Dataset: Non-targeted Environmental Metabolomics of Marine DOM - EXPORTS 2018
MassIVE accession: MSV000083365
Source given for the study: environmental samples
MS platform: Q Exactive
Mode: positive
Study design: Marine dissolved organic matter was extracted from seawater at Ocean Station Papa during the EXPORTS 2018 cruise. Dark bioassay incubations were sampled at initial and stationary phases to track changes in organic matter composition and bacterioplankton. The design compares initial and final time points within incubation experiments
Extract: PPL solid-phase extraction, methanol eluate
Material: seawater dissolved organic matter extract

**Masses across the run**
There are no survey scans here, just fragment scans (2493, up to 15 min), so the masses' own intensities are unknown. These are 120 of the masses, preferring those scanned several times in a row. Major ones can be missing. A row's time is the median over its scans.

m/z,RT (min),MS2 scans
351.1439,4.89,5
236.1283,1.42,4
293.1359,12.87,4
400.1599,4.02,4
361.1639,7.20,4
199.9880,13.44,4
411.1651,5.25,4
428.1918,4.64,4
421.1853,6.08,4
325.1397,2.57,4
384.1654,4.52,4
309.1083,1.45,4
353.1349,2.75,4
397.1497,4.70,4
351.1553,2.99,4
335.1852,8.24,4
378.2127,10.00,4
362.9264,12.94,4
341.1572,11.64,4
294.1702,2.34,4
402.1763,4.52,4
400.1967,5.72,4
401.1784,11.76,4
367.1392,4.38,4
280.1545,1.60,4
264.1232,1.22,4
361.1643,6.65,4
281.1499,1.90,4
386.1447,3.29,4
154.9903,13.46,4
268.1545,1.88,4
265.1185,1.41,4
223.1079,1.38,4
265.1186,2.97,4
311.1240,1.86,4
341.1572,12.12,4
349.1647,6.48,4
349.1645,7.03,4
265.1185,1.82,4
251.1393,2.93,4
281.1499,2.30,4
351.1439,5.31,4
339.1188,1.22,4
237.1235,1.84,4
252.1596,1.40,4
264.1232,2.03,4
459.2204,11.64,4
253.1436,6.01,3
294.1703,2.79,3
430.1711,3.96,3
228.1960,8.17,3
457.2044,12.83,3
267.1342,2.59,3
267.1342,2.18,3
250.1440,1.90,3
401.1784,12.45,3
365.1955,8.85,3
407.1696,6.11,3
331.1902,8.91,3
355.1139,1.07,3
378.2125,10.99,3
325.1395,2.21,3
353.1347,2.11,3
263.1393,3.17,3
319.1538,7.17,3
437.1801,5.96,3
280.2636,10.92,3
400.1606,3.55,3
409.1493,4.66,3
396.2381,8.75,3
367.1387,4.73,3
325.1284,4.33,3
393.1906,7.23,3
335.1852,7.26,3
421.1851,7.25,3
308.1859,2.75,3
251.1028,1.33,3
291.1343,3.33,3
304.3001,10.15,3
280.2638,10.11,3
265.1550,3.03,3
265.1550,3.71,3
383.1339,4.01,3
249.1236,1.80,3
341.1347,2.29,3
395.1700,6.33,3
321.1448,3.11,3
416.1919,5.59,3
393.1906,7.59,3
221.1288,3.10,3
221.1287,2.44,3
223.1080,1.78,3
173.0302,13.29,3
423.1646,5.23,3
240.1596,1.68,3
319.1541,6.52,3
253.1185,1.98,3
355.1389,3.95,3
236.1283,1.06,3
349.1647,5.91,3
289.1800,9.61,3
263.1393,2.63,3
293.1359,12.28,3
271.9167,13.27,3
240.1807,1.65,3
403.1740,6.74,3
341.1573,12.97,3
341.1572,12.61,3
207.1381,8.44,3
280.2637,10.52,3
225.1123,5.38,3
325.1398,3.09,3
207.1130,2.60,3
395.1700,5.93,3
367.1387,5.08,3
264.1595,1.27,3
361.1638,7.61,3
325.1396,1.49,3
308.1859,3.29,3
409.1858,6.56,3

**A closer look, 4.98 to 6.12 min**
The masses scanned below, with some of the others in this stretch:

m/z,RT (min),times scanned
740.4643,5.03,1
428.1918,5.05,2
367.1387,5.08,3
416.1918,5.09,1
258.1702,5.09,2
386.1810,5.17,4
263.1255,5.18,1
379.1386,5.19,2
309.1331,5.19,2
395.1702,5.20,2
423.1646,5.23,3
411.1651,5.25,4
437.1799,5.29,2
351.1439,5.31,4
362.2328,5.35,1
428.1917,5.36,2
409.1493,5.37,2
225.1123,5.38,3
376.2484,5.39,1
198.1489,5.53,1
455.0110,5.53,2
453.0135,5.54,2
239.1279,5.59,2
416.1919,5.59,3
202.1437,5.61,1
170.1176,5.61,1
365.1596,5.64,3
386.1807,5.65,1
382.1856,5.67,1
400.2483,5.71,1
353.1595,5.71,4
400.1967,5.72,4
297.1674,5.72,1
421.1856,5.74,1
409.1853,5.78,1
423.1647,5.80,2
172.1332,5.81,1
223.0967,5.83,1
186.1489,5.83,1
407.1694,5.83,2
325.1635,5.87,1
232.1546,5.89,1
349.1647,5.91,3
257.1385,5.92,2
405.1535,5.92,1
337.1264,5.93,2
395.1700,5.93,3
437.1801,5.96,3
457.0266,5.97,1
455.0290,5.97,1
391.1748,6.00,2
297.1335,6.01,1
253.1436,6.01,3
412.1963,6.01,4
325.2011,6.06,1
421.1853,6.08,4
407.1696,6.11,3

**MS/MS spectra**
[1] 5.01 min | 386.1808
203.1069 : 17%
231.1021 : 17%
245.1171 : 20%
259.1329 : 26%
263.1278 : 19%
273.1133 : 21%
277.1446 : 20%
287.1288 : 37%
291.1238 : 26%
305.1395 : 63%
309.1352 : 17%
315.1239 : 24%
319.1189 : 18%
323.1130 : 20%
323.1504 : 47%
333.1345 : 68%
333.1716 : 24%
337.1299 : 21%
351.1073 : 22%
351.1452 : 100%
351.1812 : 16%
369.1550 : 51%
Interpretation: Ion C18H28NO8+, likely [M+NH4]+ of C18H24O8; structure open.
Annotated peaks: 203.1069 C13H15O2+; 245.1171 C15H17O3+; 259.1329 C16H19O3+; 263.1278 C15H19O4+; 277.1446 C16H21O4+; 287.1288 C17H19O4+; 291.1238 C16H19O5+; 305.1395 C17H21O5+; 315.1239 C18H19O5+; 323.1130 C16H19O7+; 333.1345 C18H21O6+ (2 H2O + NH3 lost); 369.1550 C18H25O8+ (NH3 lost)

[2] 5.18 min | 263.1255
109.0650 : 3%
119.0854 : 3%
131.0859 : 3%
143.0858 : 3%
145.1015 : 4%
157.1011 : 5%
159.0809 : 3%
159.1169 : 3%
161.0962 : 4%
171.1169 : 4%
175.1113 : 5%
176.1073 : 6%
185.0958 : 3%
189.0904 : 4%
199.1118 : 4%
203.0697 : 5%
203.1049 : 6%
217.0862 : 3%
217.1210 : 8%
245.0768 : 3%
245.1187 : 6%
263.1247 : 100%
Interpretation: Tentative composition C13H20NaO4+.
Annotated peaks: 109.0650 C7H9O+; 119.0854 C9H11+; 131.0859 C10H11+; 143.0858 C11H11+; 145.1015 C11H13+; 157.1011 C12H13+; 159.0809 C11H11O+; 159.1169 C12H15+; 161.0962 C11H13O+; 171.1169 C13H15+; 175.1113 C12H15O+; 185.0958 C13H13O+; 189.0904 C12H13O2+; 203.1049 C11H16NaO2+ (C2H4O2 lost); 263.1247 C13H20NaO4+ precursor

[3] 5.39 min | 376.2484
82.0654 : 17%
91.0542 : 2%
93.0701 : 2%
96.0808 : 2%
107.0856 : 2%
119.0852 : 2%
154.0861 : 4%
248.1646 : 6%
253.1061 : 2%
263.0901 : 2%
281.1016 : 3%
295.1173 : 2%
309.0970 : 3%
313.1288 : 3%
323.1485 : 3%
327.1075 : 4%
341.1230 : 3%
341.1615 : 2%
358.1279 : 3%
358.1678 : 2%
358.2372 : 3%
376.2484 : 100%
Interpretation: Ion C22H34NO4+, likely [M+H]+ of C22H33NO4; structure open.
Annotated peaks: 82.0654 C5H8N+; 91.0542 C7H7+; 93.0701 C7H9+; 96.0808 C6H10N+; 107.0856 C8H11+; 119.0852 C9H11+; 154.0861 C8H12NO2+; 248.1646 C15H22NO2+; 358.2372 C22H32NO3+ (H2O lost); 376.2484 C22H34NO4+ precursor

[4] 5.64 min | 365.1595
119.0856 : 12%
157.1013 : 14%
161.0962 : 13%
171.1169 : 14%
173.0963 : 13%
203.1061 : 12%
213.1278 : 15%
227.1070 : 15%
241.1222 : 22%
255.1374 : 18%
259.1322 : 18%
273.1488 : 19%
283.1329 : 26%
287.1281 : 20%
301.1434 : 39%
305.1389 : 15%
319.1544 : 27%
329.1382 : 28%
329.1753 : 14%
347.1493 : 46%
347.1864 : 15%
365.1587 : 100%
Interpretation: The ion is C19H25O7+.
Annotated peaks: 119.0856 C9H11+; 157.1013 C12H13+; 161.0962 C11H13O+; 171.1169 C13H15+; 173.0963 C12H13O+; 203.1061 C13H15O2+; 213.1278 C15H17O+; 227.1070 C15H15O2+; 241.1222 C16H17O2+; 255.1374 C17H19O2+; 259.1322 C16H19O3+; 273.1488 C17H21O3+ (C2H4O4 lost); 283.1329 C18H19O3+; 287.1281 C17H19O4+ (C2H6O3 lost); 301.1434 C18H21O4+ (CH2O2 + H2O lost); 305.1389 C17H21O5+ (C2H4O2 lost); 319.1544 C18H23O5+ (CH2O2 lost); 329.1382 C19H21O5+ (2 H2O lost); 347.1493 C19H23O6+ (H2O lost); 365.1587 C19H25O7+ precursor

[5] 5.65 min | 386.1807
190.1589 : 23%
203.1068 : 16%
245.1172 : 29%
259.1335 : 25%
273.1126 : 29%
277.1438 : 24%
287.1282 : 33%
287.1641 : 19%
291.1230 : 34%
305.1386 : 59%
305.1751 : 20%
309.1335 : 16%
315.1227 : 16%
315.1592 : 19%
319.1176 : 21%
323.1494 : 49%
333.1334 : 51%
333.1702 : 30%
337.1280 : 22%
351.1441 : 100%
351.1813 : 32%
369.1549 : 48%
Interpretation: The ion is C18H28NO8+.
Annotated peaks: 190.1589 C13H20N+; 203.1068 C13H15O2+; 245.1172 C15H17O3+; 259.1335 C16H19O3+; 273.1126 C16H17O4+; 277.1438 C16H21O4+; 287.1282 C17H19O4+; 291.1230 C16H19O5+; 305.1386 C17H21O5+; 309.1335 C16H21O6+ (C2H7NO2 lost); 315.1227 C18H19O5+; 319.1176 C17H19O6+; 323.1494 C17H23O6+ (CH5NO2 lost); 333.1334 C18H21O6+ (2 H2O + NH3 lost); 337.1280 C17H21O7+; 351.1441 C18H23O7+ (H2O + NH3 lost); 369.1549 C18H25O8+ (NH3 lost)

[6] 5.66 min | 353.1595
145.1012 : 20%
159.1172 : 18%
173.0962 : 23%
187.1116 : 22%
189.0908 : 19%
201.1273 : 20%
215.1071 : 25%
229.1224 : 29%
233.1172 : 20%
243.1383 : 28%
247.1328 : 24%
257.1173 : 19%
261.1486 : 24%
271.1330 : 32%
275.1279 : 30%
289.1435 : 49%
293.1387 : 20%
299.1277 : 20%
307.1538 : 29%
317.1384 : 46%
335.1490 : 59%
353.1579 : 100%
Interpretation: Ion C18H25O7+, likely [M+H]+ of C18H24O7; structure open.
Annotated peaks: 145.1012 C11H13+; 159.1172 C12H15+; 173.0962 C12H13O+; 187.1116 C13H15O+; 189.0908 C12H13O2+; 201.1273 C14H17O+; 215.1071 C14H15O2+; 229.1224 C15H17O2+; 233.1172 C14H17O3+; 243.1383 C16H19O2+; 247.1328 C15H19O3+; 257.1173 C16H17O3+; 261.1486 C16H21O3+ (C2H4O4 lost); 271.1330 C17H19O3+; 275.1279 C16H19O4+ (C2H6O3 lost); 289.1435 C17H21O4+ (CH2O2 + H2O lost); 293.1387 C16H21O5+ (C2H4O2 lost); 299.1277 C18H19O4+ (3 H2O lost); 307.1538 C17H23O5+ (CH2O2 lost); 317.1384 C18H21O5+ (2 H2O lost); 335.1490 C18H23O6+ (H2O lost); 353.1579 C18H25O7+ precursor

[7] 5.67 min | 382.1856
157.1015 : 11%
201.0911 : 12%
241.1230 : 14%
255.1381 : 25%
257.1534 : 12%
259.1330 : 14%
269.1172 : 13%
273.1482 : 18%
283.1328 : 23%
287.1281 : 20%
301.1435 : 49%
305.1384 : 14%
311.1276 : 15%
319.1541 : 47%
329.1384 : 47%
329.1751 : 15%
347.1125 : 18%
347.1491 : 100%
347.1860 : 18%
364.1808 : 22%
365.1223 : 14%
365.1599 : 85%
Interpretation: Ion C19H28NO7+, likely [M+NH4]+ of C19H24O7; structure open.
Annotated peaks: 157.1015 C12H13+; 201.0911 C13H13O2+; 241.1230 C16H17O2+; 255.1381 C17H19O2+; 257.1534 C17H21O2+; 259.1330 C16H19O3+; 269.1172 C17H17O3+; 273.1482 C17H21O3+; 283.1328 C18H19O3+; 287.1281 C17H19O4+; 301.1435 C18H21O4+; 305.1384 C17H21O5+ (C2H7NO2 lost); 311.1276 C19H19O4+; 319.1541 C18H23O5+ (CH5NO2 lost); 329.1384 C19H21O5+ (2 H2O + NH3 lost); 347.1491 C19H23O6+ (H2O + NH3 lost); 365.1599 C19H25O7+ (NH3 lost)

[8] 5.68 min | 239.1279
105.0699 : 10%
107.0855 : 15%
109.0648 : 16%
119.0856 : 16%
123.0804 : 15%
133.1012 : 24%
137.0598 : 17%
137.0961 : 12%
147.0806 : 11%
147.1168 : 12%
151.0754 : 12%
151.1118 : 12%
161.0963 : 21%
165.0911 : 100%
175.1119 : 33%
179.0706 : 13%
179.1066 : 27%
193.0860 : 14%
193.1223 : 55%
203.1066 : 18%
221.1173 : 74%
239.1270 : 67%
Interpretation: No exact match. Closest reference: artemisinin, CC1CCC2C(C)C(=O)OC3OC4(C)CCC1C32OO4 ([M+H-H2O]+ 265.1434), shifted by -26.0157 (-C2H2). That gives C13H19O4+. The scaffold is a hypothesis.
Annotated peaks: 105.0699 C8H9+; 107.0855 C8H11+; 109.0648 C7H9O+; 119.0856 C9H11+; 133.1012 C10H13+; 137.0961 C9H13O+; 147.0806 C10H11O+ (C3H8O3 lost); 147.1168 C11H15+ (C2H4O4 lost); 151.0754 C9H11O2+ (C4H8O2 lost); 151.1118 C10H15O+ (C3H4O3 lost); 161.0963 C11H13O+ (C2H6O3 lost); 165.0911 C10H13O2+ (C3H6O2 lost); 175.1119 C12H15O+ (CH2O2 + H2O lost); 179.1066 C11H15O2+ (C2H4O2 lost); 193.1223 C12H17O2+ (CH2O2 lost); 203.1066 C13H15O2+ (2 H2O lost); 221.1173 C13H17O3+ (H2O lost); 239.1270 C13H19O4+ precursor

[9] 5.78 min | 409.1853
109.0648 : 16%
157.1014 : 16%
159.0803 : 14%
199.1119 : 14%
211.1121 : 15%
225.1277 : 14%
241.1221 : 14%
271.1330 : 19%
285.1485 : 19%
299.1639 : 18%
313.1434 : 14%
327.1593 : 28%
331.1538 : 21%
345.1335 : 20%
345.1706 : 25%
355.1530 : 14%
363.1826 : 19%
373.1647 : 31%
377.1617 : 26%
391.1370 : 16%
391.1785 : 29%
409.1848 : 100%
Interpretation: Ion C21H29O8+, likely [M+H]+ of C21H28O8; structure open. Class: Prenol lipids.
Annotated peaks: 109.0648 C7H9O+; 157.1014 C12H13+; 159.0803 C11H11O+; 199.1119 C14H15O+; 211.1121 C15H15O+; 225.1277 C16H17O+; 241.1221 C16H17O2+; 271.1330 C17H19O3+; 285.1485 C18H21O3+; 299.1639 C19H23O3+; 313.1434 C19H21O4+; 327.1593 C20H23O4+; 331.1538 C19H23O5+ (C2H6O3 lost); 345.1335 C19H21O6+; 345.1706 C20H25O5+ (CH2O2 + H2O lost); 355.1530 C21H23O5+ (3 H2O lost); 373.1647 C21H25O6+ (2 H2O lost); 409.1848 C21H29O8+ precursor

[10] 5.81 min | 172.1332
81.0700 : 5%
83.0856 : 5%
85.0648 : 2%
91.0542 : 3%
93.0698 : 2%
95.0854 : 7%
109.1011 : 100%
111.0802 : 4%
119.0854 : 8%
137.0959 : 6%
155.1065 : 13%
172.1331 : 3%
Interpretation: Ion C9H18NO2+, likely [M+NH4]+ of C9H14O2; structure open.
Annotated peaks: 81.0700 C6H9+ (C3H9NO2 lost); 83.0856 C6H11+ (C3H7NO2 lost); 95.0854 C7H11+ (C2H7NO2 lost); 109.1011 C8H13+ (CH5NO2 lost); 111.0802 C7H11O+ (C2H7NO lost); 119.0854 C9H11+ (2 H2O + NH3 lost); 137.0959 C9H13O+ (H2O + NH3 lost); 155.1065 C9H15O2+ (NH3 lost); 172.1331 C9H18NO2+ precursor

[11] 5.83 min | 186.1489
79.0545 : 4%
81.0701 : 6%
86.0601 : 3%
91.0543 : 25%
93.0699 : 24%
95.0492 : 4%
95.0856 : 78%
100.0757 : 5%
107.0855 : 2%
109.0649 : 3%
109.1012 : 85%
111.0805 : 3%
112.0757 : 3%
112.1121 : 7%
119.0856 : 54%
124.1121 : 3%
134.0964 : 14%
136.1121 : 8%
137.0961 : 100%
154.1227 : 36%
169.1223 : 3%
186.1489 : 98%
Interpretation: The ion is C10H20NO2+.
Annotated peaks: 81.0701 C6H9+; 91.0543 C7H7+; 93.0699 C7H9+; 95.0856 C7H11+ (C3H9NO2 lost); 100.0757 C5H10NO+ (C5H10O lost); 109.1012 C8H13+ (C2H7NO2 lost); 112.1121 C7H14N+ (C3H6O2 lost); 119.0856 C9H11+; 134.0964 C9H12N+; 136.1121 C9H14N+; 137.0961 C9H13O+; 154.1227 C9H16NO+ (CH4O lost); 186.1489 C10H20NO2+ precursor

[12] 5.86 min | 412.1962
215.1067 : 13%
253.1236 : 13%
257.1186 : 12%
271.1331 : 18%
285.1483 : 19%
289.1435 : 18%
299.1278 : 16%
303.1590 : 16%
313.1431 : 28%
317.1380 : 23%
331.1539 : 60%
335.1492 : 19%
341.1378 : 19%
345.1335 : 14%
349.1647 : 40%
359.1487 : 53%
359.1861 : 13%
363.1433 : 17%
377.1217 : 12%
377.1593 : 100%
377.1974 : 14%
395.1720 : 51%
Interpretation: Ion C20H30NO8+, likely [M+NH4]+ of C20H26O8; structure open.
Annotated peaks: 215.1067 C14H15O2+; 271.1331 C17H19O3+; 285.1483 C18H21O3+; 289.1435 C17H21O4+; 299.1278 C18H19O4+; 303.1590 C18H23O4+; 313.1431 C19H21O4+; 317.1380 C18H21O5+; 331.1539 C19H23O5+; 335.1492 C18H23O6+ (C2H7NO2 lost); 341.1378 C20H21O5+; 345.1335 C19H21O6+; 349.1647 C19H25O6+ (CH5NO2 lost); 359.1487 C20H23O6+ (2 H2O + NH3 lost); 363.1433 C19H23O7+; 377.1593 C20H25O7+ (H2O + NH3 lost)

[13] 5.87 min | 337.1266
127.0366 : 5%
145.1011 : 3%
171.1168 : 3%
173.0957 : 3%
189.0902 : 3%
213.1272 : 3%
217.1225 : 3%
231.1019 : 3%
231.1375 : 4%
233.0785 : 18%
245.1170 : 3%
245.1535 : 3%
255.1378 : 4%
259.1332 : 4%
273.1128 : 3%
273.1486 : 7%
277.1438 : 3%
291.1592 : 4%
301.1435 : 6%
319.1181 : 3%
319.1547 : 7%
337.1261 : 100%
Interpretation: Probably not a sample metabolite as such: calcium adduct ion, CaC15H25N2O2S+.

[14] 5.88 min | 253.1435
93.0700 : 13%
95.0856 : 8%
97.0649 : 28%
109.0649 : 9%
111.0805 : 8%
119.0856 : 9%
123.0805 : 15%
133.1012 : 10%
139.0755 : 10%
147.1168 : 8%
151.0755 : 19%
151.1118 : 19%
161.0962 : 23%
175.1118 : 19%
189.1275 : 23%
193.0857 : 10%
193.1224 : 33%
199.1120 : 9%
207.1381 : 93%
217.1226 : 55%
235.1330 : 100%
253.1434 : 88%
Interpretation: Ion C14H21O4+, likely [M+H]+ of C14H20O4; structure open.
Annotated peaks: 93.0700 C7H9+; 95.0856 C7H11+; 97.0649 C6H9O+; 109.0649 C7H9O+; 111.0805 C7H11O+; 119.0856 C9H11+; 133.1012 C10H13+; 139.0755 C8H11O2+; 147.1168 C11H15+; 151.0755 C9H11O2+; 151.1118 C10H15O+; 161.0962 C11H13O+ (C3H8O3 lost); 175.1118 C12H15O+ (C2H6O3 lost); 189.1275 C13H17O+ (CH2O2 + H2O lost); 193.0857 C11H13O3+ (C3H8O lost); 193.1224 C12H17O2+ (C2H4O2 lost); 199.1120 C14H15O+ (3 H2O lost); 207.1381 C13H19O2+ (CH2O2 lost); 217.1226 C14H17O2+ (2 H2O lost); 235.1330 C14H19O3+ (H2O lost); 253.1434 C14H21O4+ precursor

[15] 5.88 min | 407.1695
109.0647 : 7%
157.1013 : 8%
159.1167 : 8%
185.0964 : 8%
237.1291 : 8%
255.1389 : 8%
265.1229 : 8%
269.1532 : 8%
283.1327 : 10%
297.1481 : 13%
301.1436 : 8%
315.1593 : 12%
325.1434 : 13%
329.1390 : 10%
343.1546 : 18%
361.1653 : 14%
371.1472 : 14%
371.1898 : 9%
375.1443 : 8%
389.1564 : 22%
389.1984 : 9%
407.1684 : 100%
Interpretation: Ion C21H27O8+, likely [M+H]+ of C21H26O8; structure open.
Annotated peaks: 109.0647 C7H9O+; 157.1013 C12H13+; 159.1167 C12H15+; 185.0964 C13H13O+; 255.1389 C17H19O2+; 265.1229 C18H17O2+; 269.1532 C18H21O2+; 283.1327 C18H19O3+; 297.1481 C19H21O3+; 301.1436 C18H21O4+; 315.1593 C19H23O4+ (C2H4O4 lost); 325.1434 C20H21O4+; 329.1390 C19H21O5+ (C2H6O3 lost); 343.1546 C20H23O5+ (CH2O2 + H2O lost); 361.1653 C20H25O6+ (CH2O2 lost); 375.1443 C20H23O7+ (CH4O lost); 407.1684 C21H27O8+ precursor

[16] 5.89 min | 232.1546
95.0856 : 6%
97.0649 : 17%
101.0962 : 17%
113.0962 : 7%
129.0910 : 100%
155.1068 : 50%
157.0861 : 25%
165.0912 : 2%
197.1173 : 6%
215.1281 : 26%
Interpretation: The ion is C11H22NO4+.
Annotated peaks: 95.0856 C7H11+; 97.0649 C6H9O+; 101.0962 C6H13O+; 113.0962 C7H13O+; 129.0910 C7H13O2+; 155.1068 C9H15O2+ (C2H7NO2 lost); 157.0861 C8H13O3+ (C3H9NO lost); 197.1173 C11H17O3+ (H2O + NH3 lost); 215.1281 C11H19O4+ (NH3 lost)

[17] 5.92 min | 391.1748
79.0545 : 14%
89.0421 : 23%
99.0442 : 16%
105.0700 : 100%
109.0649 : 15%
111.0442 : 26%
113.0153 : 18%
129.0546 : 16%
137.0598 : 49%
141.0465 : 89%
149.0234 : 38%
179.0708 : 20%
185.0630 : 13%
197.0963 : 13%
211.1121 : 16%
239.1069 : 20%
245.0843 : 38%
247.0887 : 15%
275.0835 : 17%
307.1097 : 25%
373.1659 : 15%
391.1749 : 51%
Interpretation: Tentative composition C21H27O7+.
Annotated peaks: 79.0545 C6H7+; 99.0442 C5H7O2+; 105.0700 C8H9+; 109.0649 C7H9O+; 111.0442 C6H7O2+; 129.0546 C6H9O3+; 137.0598 C8H9O2+; 149.0234 C8H5O3+; 179.0708 C10H11O3+; 197.0963 C14H13O+; 211.1121 C15H15O+; 239.1069 C16H15O2+; 373.1659 C21H25O6+ (H2O lost); 391.1749 C21H27O7+ precursor

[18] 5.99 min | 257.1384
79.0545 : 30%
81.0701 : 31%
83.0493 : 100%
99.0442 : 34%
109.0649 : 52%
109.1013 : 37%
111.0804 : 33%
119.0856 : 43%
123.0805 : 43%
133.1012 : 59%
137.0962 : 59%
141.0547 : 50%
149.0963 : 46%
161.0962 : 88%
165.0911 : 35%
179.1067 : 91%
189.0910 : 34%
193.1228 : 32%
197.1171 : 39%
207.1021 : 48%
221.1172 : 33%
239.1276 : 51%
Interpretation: Ion C13H21O5+, likely [M+H]+ of C13H20O5; structure open.
Annotated peaks: 79.0545 C6H7+; 81.0701 C6H9+; 83.0493 C5H7O+; 99.0442 C5H7O2+; 109.0649 C7H9O+; 109.1013 C8H13+; 111.0804 C7H11O+; 119.0856 C9H11+; 133.1012 C10H13+; 137.0962 C9H13O+; 141.0547 C7H9O3+; 149.0963 C10H13O+; 161.0962 C11H13O+; 165.0911 C10H13O2+ (C3H8O3 lost); 179.1067 C11H15O2+ (C2H6O3 lost); 189.0910 C12H13O2+; 193.1228 C12H17O2+ (CH2O2 + H2O lost); 197.1171 C11H17O3+ (C2H4O2 lost); 207.1021 C12H15O3+; 221.1172 C13H17O3+ (2 H2O lost); 239.1276 C13H19O4+ (H2O lost)

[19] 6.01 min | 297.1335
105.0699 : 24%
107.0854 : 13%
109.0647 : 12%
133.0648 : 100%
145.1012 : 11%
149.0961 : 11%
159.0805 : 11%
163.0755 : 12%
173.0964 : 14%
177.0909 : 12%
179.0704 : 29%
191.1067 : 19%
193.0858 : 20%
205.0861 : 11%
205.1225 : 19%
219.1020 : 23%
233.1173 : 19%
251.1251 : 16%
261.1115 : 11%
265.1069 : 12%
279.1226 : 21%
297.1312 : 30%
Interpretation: Ion C15H21O6+, likely [M+H]+ of C15H20O6; structure open.
Ranked candidates for C15H20O6 [M+H]+: Cyclocalopin A, CC1=CCC2(C(O)C1=O)C1C(C)COC(=O)C1OC2(C)O 26%; CC1CC(=O)C2(O)C13CC(=O)OCC2(C)C(C)(O)C(=O)C3 4%; COC1C2CC34CCCC5CC(=O)OC1C53OC(C)(O2)O4 4%; something else 66%
Annotated peaks: 105.0699 C8H9+; 107.0854 C8H11+; 109.0647 C7H9O+; 133.0648 C9H9O+; 145.1012 C11H13+; 149.0961 C10H13O+; 159.0805 C11H11O+; 163.0755 C10H11O2+; 173.0964 C12H13O+; 177.0909 C11H13O2+; 179.0704 C10H11O3+; 191.1067 C12H15O2+; 193.0858 C11H13O3+; 205.0861 C12H13O3+ (C3H8O3 lost); 205.1225 C13H17O2+ (C2H4O4 lost); 219.1020 C13H15O3+ (C2H6O3 lost); 233.1173 C14H17O3+ (CH2O2 + H2O lost); 261.1115 C15H17O4+ (2 H2O lost); 265.1069 C14H17O5+ (CH4O lost); 279.1226 C15H19O5+ (H2O lost); 297.1312 C15H21O6+ precursor

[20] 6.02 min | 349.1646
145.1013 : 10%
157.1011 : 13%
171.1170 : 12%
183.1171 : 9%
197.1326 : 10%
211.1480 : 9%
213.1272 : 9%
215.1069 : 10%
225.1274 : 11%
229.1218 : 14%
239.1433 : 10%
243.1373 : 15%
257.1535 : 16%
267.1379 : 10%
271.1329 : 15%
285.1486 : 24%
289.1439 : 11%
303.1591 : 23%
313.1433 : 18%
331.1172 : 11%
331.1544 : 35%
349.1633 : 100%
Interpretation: The ion is C19H25O6+.
Annotated peaks: 145.1013 C11H13+; 157.1011 C12H13+; 171.1170 C13H15+; 183.1171 C14H15+; 197.1326 C15H17+; 211.1480 C16H19+; 213.1272 C15H17O+; 215.1069 C14H15O2+; 225.1274 C16H17O+; 229.1218 C15H17O2+; 239.1433 C17H19O+; 243.1373 C16H19O2+; 257.1535 C17H21O2+ (C2H4O4 lost); 267.1379 C18H19O2+; 271.1329 C17H19O3+ (C2H6O3 lost); 285.1486 C18H21O3+ (CH2O2 + H2O lost); 289.1439 C17H21O4+ (C2H4O2 lost); 303.1591 C18H23O4+ (CH2O2 lost); 313.1433 C19H21O4+ (2 H2O lost); 331.1544 C19H23O5+ (H2O lost); 349.1633 C19H25O6+ precursor

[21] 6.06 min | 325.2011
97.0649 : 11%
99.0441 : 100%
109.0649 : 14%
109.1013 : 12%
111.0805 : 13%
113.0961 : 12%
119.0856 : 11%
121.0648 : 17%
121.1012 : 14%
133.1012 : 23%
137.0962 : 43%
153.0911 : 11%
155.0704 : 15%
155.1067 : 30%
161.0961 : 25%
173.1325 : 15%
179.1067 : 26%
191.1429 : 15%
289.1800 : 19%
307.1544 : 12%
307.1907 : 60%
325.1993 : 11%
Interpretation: The ion is C18H29O5+.
Annotated peaks: 97.0649 C6H9O+; 99.0441 C5H7O2+; 109.0649 C7H9O+; 109.1013 C8H13+; 111.0805 C7H11O+; 113.0961 C7H13O+; 119.0856 C9H11+; 121.0648 C8H9O+; 121.1012 C9H13+; 133.1012 C10H13+; 137.0962 C9H13O+; 153.0911 C9H13O2+; 155.0704 C8H11O3+; 155.1067 C9H15O2+; 161.0961 C11H13O+; 173.1325 C13H17+; 179.1067 C11H15O2+; 191.1429 C13H19O+; 289.1800 C18H25O3+ (2 H2O lost); 307.1907 C18H27O4+ (H2O lost); 325.1993 C18H29O5+ precursor

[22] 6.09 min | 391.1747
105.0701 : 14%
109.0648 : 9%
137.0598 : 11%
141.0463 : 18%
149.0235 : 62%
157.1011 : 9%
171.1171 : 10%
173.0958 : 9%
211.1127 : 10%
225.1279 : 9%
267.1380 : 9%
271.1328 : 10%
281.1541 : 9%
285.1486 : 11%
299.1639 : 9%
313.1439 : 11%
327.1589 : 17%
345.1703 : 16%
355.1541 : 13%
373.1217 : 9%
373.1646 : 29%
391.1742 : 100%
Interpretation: Ion C21H27O7+, likely [M+H]+ of C21H26O7; structure open.
Ranked candidates for C21H26O7 [M+H]+: Salvinorin B, COC(=O)C1CC(O)C(=O)C2C1(C)CCC1C(=O)OC(c3ccoc3)CC12C 24%; C=C1CC23CC1(O)CCC2C12C=COC(O1)C(C)(C(=O)OC)C2C3C(=O)OC 10%; CCOC(=O)C1CC(O)CC2C1C1CC3(OC(c4ccoc4)CC23C)C(=O)O1 6%; something else 60%
Annotated peaks: 105.0701 C8H9+; 109.0648 C7H9O+; 137.0598 C8H9O2+; 149.0235 C8H5O3+; 157.1011 C12H13+; 171.1171 C13H15+; 173.0958 C12H13O+; 211.1127 C15H15O+; 225.1279 C16H17O+; 267.1380 C18H19O2+; 271.1328 C17H19O3+; 281.1541 C19H21O2+; 285.1486 C18H21O3+; 299.1639 C19H23O3+ (C2H4O4 lost); 313.1439 C19H21O4+ (C2H6O3 lost); 327.1589 C20H23O4+ (CH2O2 + H2O lost); 345.1703 C20H25O5+ (CH2O2 lost); 355.1541 C21H23O5+ (2 H2O lost); 373.1646 C21H25O6+ (H2O lost); 391.1742 C21H27O7+ precursor

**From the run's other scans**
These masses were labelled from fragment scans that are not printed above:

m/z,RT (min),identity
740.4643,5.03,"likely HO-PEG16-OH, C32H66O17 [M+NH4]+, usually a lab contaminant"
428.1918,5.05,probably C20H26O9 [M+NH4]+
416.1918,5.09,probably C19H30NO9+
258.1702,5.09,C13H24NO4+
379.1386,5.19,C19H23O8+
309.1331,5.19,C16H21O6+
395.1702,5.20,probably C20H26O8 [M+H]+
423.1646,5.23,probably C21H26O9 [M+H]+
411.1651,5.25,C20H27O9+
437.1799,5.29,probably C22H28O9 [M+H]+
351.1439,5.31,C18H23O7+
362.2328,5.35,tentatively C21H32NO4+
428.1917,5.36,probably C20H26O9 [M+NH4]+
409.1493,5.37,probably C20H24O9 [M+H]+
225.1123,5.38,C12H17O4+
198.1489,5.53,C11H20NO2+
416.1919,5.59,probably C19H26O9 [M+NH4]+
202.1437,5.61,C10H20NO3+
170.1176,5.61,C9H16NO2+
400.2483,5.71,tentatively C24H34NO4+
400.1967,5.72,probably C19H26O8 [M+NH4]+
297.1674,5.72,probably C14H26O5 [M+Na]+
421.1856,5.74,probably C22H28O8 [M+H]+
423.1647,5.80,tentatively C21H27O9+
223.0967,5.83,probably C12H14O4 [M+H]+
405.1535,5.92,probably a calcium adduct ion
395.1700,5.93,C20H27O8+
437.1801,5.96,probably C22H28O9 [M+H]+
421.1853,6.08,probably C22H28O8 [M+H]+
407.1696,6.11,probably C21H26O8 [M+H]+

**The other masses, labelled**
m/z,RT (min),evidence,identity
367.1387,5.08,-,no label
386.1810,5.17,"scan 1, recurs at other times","probably C18H24O8 [M+NH4]+ (perhaps background, or a peak's tail)"
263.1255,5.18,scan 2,tentatively C13H20NaO4+
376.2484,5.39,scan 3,probably C22H33NO4 [M+H]+
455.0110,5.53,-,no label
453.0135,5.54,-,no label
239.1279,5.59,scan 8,C13H19O4+
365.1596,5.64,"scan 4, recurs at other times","C19H25O7+ (perhaps background, or a peak's tail)"
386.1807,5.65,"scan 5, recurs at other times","C18H28NO8+ (perhaps background, or a peak's tail)"
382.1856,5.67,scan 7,probably C19H24O7 [M+NH4]+
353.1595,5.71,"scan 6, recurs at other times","probably C18H24O7 [M+H]+ (perhaps background, or a peak's tail)"
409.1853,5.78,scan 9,probably C21H28O8 [M+H]+
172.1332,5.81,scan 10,probably C9H14O2 [M+NH4]+
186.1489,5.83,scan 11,C10H20NO2+
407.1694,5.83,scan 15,probably C21H26O8 [M+H]+
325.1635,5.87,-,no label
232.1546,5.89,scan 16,C11H22NO4+
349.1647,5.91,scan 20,C19H25O6+
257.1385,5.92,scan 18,probably C13H20O5 [M+H]+
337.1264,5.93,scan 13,probably a calcium adduct ion
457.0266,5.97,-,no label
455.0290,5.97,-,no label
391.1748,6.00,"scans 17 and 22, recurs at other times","probably C21H26O7 [M+H]+ (perhaps background, or a peak's tail)"
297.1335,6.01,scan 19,probably C15H20O6 [M+H]+
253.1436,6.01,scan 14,probably C14H20O4 [M+H]+
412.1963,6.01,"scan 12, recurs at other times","probably C20H26O8 [M+NH4]+ (perhaps background, or a peak's tail)"
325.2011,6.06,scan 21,C18H29O5+